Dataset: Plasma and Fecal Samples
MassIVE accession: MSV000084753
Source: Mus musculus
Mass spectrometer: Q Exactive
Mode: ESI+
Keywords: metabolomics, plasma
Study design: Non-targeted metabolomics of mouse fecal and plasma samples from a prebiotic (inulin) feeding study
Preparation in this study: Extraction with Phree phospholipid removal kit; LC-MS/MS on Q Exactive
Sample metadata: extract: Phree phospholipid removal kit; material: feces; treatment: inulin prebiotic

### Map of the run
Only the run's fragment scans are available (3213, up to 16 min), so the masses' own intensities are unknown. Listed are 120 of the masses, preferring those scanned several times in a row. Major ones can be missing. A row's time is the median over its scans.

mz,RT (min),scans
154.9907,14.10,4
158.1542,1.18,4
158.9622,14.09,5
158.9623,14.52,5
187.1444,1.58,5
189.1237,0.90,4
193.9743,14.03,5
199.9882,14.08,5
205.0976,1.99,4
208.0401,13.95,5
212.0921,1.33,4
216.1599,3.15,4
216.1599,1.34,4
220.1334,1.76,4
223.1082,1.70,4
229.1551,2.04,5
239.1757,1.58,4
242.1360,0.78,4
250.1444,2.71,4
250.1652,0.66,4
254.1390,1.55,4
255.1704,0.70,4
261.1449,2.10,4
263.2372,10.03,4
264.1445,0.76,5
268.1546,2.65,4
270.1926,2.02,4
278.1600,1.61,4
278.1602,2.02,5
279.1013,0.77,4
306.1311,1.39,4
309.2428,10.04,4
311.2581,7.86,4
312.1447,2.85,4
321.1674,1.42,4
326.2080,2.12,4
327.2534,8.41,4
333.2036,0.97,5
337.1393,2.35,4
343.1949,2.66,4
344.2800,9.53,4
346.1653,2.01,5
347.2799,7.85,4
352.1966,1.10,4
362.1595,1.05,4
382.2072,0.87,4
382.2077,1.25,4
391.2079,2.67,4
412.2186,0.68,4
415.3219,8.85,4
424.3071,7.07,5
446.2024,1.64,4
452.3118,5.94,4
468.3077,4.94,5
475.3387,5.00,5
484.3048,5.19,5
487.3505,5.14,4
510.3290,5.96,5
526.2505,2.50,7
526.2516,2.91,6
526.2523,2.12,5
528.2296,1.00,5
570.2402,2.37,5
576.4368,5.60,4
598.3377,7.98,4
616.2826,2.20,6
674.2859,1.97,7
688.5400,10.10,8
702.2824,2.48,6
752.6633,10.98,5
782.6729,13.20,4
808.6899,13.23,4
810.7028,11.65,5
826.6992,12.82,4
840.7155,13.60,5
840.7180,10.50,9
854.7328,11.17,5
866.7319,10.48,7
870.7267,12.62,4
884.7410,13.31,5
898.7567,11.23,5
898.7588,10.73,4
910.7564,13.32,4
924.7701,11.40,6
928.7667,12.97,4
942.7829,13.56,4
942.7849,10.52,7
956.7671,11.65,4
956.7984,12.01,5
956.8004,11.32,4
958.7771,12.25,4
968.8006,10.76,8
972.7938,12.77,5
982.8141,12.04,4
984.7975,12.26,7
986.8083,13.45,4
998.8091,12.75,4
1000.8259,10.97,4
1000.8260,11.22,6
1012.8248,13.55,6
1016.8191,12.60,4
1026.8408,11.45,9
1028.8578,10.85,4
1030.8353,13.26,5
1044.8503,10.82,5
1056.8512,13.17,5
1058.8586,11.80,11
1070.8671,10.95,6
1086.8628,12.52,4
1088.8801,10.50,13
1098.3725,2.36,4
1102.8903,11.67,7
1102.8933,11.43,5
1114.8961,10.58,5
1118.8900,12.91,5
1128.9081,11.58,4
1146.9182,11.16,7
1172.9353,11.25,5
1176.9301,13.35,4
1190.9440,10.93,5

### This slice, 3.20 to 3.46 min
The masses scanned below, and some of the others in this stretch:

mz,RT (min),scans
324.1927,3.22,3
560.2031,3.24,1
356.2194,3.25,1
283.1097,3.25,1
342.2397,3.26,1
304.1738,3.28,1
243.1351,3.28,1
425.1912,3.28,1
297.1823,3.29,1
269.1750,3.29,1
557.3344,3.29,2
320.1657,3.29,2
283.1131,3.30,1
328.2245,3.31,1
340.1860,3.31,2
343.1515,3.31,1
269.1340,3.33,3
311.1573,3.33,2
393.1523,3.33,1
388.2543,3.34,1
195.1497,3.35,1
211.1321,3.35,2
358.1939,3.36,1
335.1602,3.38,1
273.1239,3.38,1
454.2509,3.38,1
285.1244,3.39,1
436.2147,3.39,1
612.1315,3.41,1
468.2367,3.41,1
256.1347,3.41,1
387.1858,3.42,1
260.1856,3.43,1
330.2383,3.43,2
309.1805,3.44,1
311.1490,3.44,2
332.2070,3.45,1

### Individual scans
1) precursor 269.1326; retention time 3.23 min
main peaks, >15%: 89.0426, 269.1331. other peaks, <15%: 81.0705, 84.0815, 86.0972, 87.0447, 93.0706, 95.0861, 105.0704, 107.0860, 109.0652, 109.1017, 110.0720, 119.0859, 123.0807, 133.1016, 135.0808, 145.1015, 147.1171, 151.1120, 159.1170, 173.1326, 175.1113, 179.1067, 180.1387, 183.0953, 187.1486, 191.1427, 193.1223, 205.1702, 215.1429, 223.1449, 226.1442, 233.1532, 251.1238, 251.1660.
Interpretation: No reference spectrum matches. No confident formula. By mass alone: 173.1326 C13H17+, 159.1170 C12H15+, 147.1171 C11H15+, 145.1015 C11H13+, 135.0808 C9H11O+, 133.1016 C10H13+, 123.0807 C8H11O+, 119.0859 C9H11+, 109.1017 C8H13+, 109.0652 C7H9O+, 107.0860 C8H11+, 105.0704 C8H9+, 95.0861 C7H11+, 93.0706 C7H9+, 87.0447 C4H7O2+, 86.0972 C5H12N+, 84.0815 C5H10N+, 81.0705 C6H9+.

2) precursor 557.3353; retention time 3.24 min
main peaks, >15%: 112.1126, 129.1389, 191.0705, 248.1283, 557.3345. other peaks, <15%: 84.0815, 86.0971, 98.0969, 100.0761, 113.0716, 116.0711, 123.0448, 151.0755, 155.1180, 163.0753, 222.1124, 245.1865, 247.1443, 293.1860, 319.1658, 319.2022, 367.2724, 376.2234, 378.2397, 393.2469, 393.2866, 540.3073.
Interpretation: Ion formula probably C30H45N4O6+.
Peak assignments:
m/z 84.0815 C5H10N+
m/z 86.0971 C5H12N+
m/z 98.0969 C6H12N+
m/z 112.1126 C7H14N+
m/z 116.0711 C5H10NO2+
m/z 129.1389 C7H17N2+
m/z 151.0755 C9H11O2+
m/z 155.1180 C8H15N2O+
m/z 163.0753 C10H11O2+
m/z 191.0705 C11H11O3+
m/z 222.1124 C12H16NO3+
m/z 247.1443 C14H19N2O2+
m/z 248.1283 C14H18NO3+
m/z 293.1860 C16H25N2O3+
m/z 319.1658 C17H23N2O4+
m/z 319.2022 C18H27N2O3+
m/z 376.2234 C20H30N3O4+
m/z 378.2397 C20H32N3O4+
m/z 393.2469 C29H31N+•
m/z 540.3073 C30H42N3O6+ (loss of NH3)
m/z 557.3345 precursor

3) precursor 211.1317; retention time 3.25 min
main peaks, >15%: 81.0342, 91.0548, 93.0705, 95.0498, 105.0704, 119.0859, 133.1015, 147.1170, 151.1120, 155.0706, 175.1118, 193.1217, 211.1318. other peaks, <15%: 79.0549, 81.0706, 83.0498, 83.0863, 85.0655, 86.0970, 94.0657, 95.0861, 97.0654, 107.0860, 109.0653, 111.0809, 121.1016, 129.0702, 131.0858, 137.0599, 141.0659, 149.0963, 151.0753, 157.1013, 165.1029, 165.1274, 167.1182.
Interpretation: Tentatively Jasmonic acid, CCC=CCC1C(=O)CCC1CC(=O)O (C12H18O3, [M+H]+).
Structure candidates for C12H18O3 [M+H]+, most likely first:
Jasmonic acid, CCC=CCC1C(=O)CCC1CC(=O)O, p=65%
something else, p=35%
Peak assignments:
m/z 79.0549 C6H7+
m/z 81.0342 C5H5O+
m/z 81.0706 C6H9+
m/z 83.0498 C5H7O+
m/z 83.0863 C6H11+
m/z 85.0655 C5H9O+
m/z 91.0548 C7H7+
m/z 93.0705 C7H9+
m/z 95.0498 C6H7O+
m/z 95.0861 C7H11+
m/z 97.0654 C6H9O+
m/z 105.0704 C8H9+
m/z 107.0860 C8H11+
m/z 109.0653 C7H9O+
m/z 111.0809 C7H11O+
m/z 119.0859 C9H11+ (loss of C3H8O3)
m/z 121.1016 C9H13+ (loss of C3H6O3)
m/z 129.0702 C10H9+
m/z 131.0858 C10H11+
m/z 133.1015 C10H13+ (loss of C2H6O3)
m/z 137.0599 C8H9O2+ (loss of C4H10O)
m/z 147.1170 C11H15+ (loss of CH2O2 + H2O)
m/z 149.0963 C10H13O+ (loss of C2H6O2)
m/z 151.0753 C9H11O2+ (loss of C3H8O)
m/z 151.1120 C10H15O+ (loss of C2H4O2)
m/z 155.0706 C8H11O3+ (loss of C4H8)
m/z 157.1013 C12H13+ (loss of 3 H2O)
m/z 165.1274 C11H17O+ (loss of CH2O2)
m/z 175.1118 C12H15O+ (loss of 2 H2O)
m/z 211.1318 precursor

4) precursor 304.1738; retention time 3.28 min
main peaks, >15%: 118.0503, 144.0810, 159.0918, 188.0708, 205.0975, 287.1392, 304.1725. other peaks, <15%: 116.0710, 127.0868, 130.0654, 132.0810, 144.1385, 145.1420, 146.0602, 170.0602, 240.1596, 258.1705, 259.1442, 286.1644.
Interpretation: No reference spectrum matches. No confident formula. By mass alone: 144.0810 C10H10N+, 132.0810 C9H10N+, 130.0654 C9H8N+.

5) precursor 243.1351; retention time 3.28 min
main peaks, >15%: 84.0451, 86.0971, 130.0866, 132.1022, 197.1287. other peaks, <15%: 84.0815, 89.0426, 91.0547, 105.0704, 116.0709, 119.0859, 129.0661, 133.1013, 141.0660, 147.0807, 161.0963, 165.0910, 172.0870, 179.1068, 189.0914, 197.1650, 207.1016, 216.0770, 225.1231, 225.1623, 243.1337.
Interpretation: Level 3: related to the [M+H]+ ion of Pyroglutamylvaline, CC(C)C(NC(=O)C1CCC(=O)N1)C(=O)O, with +CH2 (+14.0157 Da). So [M+H]+ of C11H18N2O4. Likely change: one more CH2 (methylated form or homolog). The formula is firmer than the structure.
Peak assignments:
m/z 84.0451 C4H6NO+
m/z 84.0815 C5H10N+
m/z 86.0971 C5H12N+
m/z 116.0709 C5H10NO2+
m/z 119.0859 C9H11+
m/z 129.0661 C5H9N2O2+
m/z 130.0866 C6H12NO2+
m/z 132.1022 C6H14NO2+
m/z 133.1013 C10H13+
m/z 197.1287 C10H17N2O2+ (loss of CH2O2)
m/z 225.1231 C11H17N2O3+ (loss of H2O)
m/z 243.1337 precursor

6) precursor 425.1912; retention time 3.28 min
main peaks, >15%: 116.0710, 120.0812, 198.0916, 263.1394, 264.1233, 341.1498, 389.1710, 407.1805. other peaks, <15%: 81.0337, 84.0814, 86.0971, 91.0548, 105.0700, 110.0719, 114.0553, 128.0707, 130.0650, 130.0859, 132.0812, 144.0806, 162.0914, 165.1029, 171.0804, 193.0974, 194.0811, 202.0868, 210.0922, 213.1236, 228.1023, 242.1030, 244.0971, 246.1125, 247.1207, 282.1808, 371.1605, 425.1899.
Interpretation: Likely formula C20H28N2O8 ([M+H]+, ion C20H29N2O8+). Class: Carboxylic acids and derivatives.
Structure candidates for C20H28N2O8 [M+H]+, most likely first:
O=C(CNC(Cc1ccccc1)C(=O)N1CCCC1C(=O)O)C(O)C(O)C(O)CO (in silico), p=13%
O=C(O)C1CCCN1C(=O)C(Cc1ccccc1)NCC1(O)OC(CO)C(O)C1O (in silico), p=4%
something else, p=83%
Peak assignments:
m/z 84.0814 C5H10N+
m/z 86.0971 C5H12N+
m/z 91.0548 C7H7+
m/z 114.0553 C5H8NO2+
m/z 116.0710 C5H10NO2+
m/z 120.0812 C8H10N+
m/z 165.1029 C9H13N2O+
m/z 171.0804 C12H11O+
m/z 198.0916 C13H12NO+
m/z 202.0868 C12H12NO2+
m/z 213.1236 C10H17N2O3+
m/z 228.1023 C14H14NO2+
m/z 242.1030 C11H16NO5+
m/z 244.0971 C14H14NO3+
m/z 246.1125 C14H16NO3+
m/z 263.1394 C14H19N2O3+
m/z 264.1233 C14H18NO4+
m/z 341.1498 C19H21N2O4+
m/z 371.1605 C20H23N2O5+ (loss of 3 H2O)
m/z 389.1710 C20H25N2O6+ (loss of 2 H2O)
m/z 407.1805 C20H27N2O7+ (loss of H2O)
m/z 425.1899 precursor

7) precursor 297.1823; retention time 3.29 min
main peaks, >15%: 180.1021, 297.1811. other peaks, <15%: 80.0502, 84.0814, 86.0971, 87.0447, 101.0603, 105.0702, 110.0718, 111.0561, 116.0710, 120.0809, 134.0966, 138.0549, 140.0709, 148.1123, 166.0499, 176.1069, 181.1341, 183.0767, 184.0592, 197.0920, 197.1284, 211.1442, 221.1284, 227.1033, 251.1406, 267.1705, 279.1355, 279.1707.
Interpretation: Ion formula probably C15H25N2O4+. Another ion of the same compound would help confirm this.
Peak assignments:
m/z 80.0502 C5H6N+
m/z 84.0814 C5H10N+
m/z 86.0971 C5H12N+
m/z 87.0447 C4H7O2+
m/z 101.0603 C5H9O2+
m/z 134.0966 C9H12N+
m/z 140.0709 C7H10NO2+
m/z 148.1123 C10H14N+
m/z 176.1069 C11H14NO+
m/z 180.1021 C10H14NO2+
m/z 183.0767 C8H11N2O3+
m/z 197.1284 C10H17N2O2+
m/z 211.1442 C11H19N2O2+ (loss of C4H6O2)
m/z 251.1406 C13H19N2O3+ (loss of C2H6O)
m/z 267.1705 C14H23N2O3+ (loss of CH2O)
m/z 279.1707 C15H23N2O3+ (loss of H2O)
m/z 297.1811 precursor

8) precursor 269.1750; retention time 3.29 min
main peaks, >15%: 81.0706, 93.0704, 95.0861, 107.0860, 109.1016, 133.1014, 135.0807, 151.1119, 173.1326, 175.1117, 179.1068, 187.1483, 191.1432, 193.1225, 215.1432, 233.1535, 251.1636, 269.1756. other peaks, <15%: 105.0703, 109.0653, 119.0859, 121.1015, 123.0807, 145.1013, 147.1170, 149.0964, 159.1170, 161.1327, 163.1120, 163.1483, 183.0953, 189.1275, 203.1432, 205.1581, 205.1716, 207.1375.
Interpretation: Likely formula C15H24O4 ([M+H]+, ion C15H25O4+).
Structure candidates for C15H24O4 [M+H]+, most likely first:
Deoxydihydro-artemisinin, CC1CCC2C(C)C(O)OC3OC4(C)CCC1C32O4, p=7%
CC1CCC2C(C)COC3OC4(C)CCC1C32OO4, p=3%
something else, p=90%
Peak assignments:
m/z 81.0706 C6H9+
m/z 93.0704 C7H9+
m/z 95.0861 C7H11+
m/z 105.0703 C8H9+
m/z 107.0860 C8H11+
m/z 109.0653 C7H9O+
m/z 109.1016 C8H13+
m/z 119.0859 C9H11+
m/z 121.1015 C9H13+
m/z 123.0807 C8H11O+
m/z 133.1014 C10H13+
m/z 135.0807 C9H11O+
m/z 145.1013 C11H13+
m/z 147.1170 C11H15+
m/z 149.0964 C10H13O+
m/z 151.1119 C10H15O+
m/z 159.1170 C12H15+
m/z 161.1327 C12H17+
m/z 163.1120 C11H15O+
m/z 163.1483 C12H19+
m/z 173.1326 C13H17+
m/z 175.1117 C12H15O+
m/z 179.1068 C11H15O2+ (loss of C4H10O2)
m/z 187.1483 C14H19+
m/z 189.1275 C13H17O+
m/z 191.1432 C13H19O+ (loss of C2H6O3)
m/z 193.1225 C12H17O2+ (loss of C3H8O2)
m/z 203.1432 C14H19O+
m/z 207.1375 C13H19O2+ (loss of C2H6O2)
m/z 215.1432 C15H19O+ (loss of 3 H2O)
m/z 233.1535 C15H21O2+ (loss of 2 H2O)
m/z 251.1636 C15H23O3+ (loss of H2O)
m/z 269.1756 precursor

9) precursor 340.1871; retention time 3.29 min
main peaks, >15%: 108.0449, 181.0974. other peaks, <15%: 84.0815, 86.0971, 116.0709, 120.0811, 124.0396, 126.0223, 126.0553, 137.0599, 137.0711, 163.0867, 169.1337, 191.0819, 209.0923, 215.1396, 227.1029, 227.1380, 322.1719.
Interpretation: Likely formula C16H25N3O5 ([M+H]+, ion C16H26N3O5+). Class: Carboxylic acids and derivatives.
Peak assignments:
m/z 86.0971 C5H12N+
m/z 108.0449 C6H6NO+
m/z 124.0396 C6H6NO2+
m/z 126.0553 C6H8NO2+
m/z 163.0867 C9H11N2O+
m/z 181.0974 C9H13N2O2+
m/z 209.0923 C10H13N2O3+
m/z 227.1029 C10H15N2O4+

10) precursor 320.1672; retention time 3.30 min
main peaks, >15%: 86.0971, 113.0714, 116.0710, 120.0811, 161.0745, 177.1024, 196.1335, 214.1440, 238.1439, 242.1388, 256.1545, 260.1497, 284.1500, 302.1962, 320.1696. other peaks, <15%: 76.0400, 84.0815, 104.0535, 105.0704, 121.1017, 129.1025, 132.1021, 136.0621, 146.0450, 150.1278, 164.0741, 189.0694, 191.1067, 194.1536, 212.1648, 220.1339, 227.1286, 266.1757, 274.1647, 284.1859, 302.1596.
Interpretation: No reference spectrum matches. No confident formula. By mass alone: 136.0621 C5H6N5+, 120.0811 C8H10N+, 116.0710 C5H10NO2+, 113.0714 C5H9N2O+, 105.0704 C8H9+, 86.0971 C5H12N+, 84.0815 C5H10N+, 76.0400 C2H6NO2+.

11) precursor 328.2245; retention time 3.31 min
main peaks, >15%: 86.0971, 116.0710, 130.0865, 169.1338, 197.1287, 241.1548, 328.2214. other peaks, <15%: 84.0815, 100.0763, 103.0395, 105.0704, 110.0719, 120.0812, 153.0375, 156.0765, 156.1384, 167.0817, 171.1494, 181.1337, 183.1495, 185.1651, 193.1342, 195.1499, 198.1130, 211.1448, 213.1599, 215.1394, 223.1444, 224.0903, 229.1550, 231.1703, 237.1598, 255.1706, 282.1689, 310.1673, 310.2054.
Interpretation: Likely formula C16H29N3O4 ([M+H]+, ion C16H30N3O4+).
Peak assignments:
m/z 84.0815 C5H10N+
m/z 86.0971 C5H12N+
m/z 103.0395 C4H7O3+
m/z 110.0719 C5H8N3+
m/z 116.0710 C5H10NO2+
m/z 130.0865 C6H12NO2+
m/z 156.0765 C6H10N3O2+
m/z 167.0817 C8H11N2O2+
m/z 169.1338 C9H17N2O+
m/z 171.1494 C9H19N2O+
m/z 181.1337 C10H17N2O+
m/z 183.1495 C10H19N2O+
m/z 185.1651 C10H21N2O+
m/z 193.1342 C11H17N2O+
m/z 197.1287 C10H17N2O2+
m/z 211.1448 C11H19N2O2+
m/z 213.1599 C11H21N2O2+
m/z 215.1394 C10H19N2O3+
m/z 223.1444 C12H19N2O2+
m/z 231.1703 C11H23N2O3+ (loss of C5H7NO)
m/z 241.1548 C12H21N2O3+ (loss of C4H9NO)
m/z 255.1706 C13H23N2O3+ (loss of C3H7NO)
m/z 328.2214 precursor

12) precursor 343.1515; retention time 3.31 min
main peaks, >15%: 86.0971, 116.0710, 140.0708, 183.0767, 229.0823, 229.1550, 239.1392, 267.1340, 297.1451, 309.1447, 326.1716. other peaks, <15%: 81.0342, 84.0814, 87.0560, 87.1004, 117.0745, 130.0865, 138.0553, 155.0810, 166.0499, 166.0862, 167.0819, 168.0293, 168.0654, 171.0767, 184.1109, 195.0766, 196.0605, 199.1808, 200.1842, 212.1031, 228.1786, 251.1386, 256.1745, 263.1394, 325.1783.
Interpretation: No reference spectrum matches. Formula candidates: C15H23N2O7+ 0.34. By mass alone: 171.0767 C7H11N2O3+, 138.0553 C7H8NO2+, 116.0710 C5H10NO2+, 86.0971 C5H12N+, 84.0814 C5H10N+, 81.0342 C5H5O+.

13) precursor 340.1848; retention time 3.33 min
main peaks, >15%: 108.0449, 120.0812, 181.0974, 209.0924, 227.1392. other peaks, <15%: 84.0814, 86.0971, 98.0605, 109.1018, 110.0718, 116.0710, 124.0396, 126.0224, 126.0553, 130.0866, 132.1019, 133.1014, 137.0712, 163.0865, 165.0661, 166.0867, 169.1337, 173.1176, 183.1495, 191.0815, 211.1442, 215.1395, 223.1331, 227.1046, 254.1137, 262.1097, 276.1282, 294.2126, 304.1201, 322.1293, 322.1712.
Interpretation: Likely formula C16H25N3O5 ([M+H]+, ion C16H26N3O5+).
Peak assignments:
m/z 84.0814 C5H10N+
m/z 86.0971 C5H12N+
m/z 108.0449 C6H6NO+
m/z 116.0710 C5H10NO2+
m/z 120.0812 C8H10N+
m/z 124.0396 C6H6NO2+
m/z 126.0553 C6H8NO2+
m/z 130.0866 C6H12NO2+
m/z 166.0867 C9H12NO2+
m/z 181.0974 C9H13N2O2+
m/z 183.1495 C10H19N2O+
m/z 191.0815 C10H11N2O2+
m/z 209.0924 C10H13N2O3+
m/z 211.1442 C11H19N2O2+
m/z 227.1392 C11H19N2O3+

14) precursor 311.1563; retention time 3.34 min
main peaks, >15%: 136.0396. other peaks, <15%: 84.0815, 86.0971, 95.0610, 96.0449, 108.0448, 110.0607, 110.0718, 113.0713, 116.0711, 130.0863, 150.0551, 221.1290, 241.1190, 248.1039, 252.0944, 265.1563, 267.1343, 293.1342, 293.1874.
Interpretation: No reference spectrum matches. No confident formula. By mass alone: 113.0713 C5H9N2O+, 96.0449 C5H6NO+, 86.0971 C5H12N+, 84.0815 C5H10N+.

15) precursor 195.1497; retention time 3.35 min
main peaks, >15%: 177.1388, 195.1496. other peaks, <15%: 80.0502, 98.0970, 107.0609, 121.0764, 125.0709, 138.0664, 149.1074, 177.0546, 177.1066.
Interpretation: Ion formula C11H19N2O+; adduct and structure open.
Peak assignments:
m/z 107.0609 C6H7N2+ (loss of C5H12O)
m/z 121.0764 C7H9N2+ (loss of C4H10O)
m/z 177.1388 C11H17N2+ (loss of H2O)
m/z 195.1496 precursor

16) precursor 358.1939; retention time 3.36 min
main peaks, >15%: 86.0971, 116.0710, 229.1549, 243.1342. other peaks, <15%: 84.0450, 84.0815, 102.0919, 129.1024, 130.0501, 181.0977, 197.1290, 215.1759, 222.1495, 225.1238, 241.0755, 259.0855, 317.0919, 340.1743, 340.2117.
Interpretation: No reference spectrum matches. No confident formula. By mass alone: 116.0710 C5H10NO2+, 102.0919 C5H12NO+, 86.0971 C5H12N+, 84.0815 C5H10N+.

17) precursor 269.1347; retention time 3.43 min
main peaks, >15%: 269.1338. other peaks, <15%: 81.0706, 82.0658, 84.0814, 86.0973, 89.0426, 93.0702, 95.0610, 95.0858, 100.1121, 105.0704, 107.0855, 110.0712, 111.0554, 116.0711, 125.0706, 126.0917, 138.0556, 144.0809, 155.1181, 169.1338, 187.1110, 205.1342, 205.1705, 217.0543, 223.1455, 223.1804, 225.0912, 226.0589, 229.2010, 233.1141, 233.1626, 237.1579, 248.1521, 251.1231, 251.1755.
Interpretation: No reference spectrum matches. No confident formula. Neutral losses: 2 H2O to 233.1141. By mass alone: 116.0711 C5H10NO2+, 110.0712 C5H8N3+, 107.0855 C8H11+, 105.0704 C8H9+, 95.0858 C7H11+, 93.0702 C7H9+, 81.0706 C6H9+.

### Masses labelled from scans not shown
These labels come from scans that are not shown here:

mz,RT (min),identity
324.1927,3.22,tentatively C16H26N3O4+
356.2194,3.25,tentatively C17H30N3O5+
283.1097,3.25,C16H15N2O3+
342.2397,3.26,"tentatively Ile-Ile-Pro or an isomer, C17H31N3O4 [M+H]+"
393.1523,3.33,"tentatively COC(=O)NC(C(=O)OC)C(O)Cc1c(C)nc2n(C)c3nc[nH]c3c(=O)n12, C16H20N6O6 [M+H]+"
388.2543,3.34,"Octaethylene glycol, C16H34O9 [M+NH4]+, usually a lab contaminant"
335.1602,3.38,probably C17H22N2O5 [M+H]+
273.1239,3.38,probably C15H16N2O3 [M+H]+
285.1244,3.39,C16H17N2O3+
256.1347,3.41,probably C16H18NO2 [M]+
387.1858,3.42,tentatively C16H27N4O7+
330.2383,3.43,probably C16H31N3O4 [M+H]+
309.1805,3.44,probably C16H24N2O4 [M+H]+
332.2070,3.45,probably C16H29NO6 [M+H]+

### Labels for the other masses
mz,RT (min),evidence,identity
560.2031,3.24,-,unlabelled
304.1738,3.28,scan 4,unlabelled
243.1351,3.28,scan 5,probably C11H18N2O4 [M+H]+
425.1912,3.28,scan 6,probably C20H28N2O8 [M+H]+
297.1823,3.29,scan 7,tentatively C15H25N2O4+
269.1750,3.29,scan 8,probably C15H24O4 [M+H]+
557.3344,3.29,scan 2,tentatively C30H45N4O6+
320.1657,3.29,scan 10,unlabelled
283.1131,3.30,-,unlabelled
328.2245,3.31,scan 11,probably C16H29N3O4 [M+H]+
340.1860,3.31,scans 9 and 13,probably C16H25N3O5 [M+H]+
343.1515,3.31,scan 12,unlabelled
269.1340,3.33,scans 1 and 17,unlabelled
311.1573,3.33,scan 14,unlabelled
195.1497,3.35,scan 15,C11H19N2O+
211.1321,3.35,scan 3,"tentatively Jasmonic acid, C12H18O3 [M+H]+"
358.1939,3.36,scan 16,unlabelled
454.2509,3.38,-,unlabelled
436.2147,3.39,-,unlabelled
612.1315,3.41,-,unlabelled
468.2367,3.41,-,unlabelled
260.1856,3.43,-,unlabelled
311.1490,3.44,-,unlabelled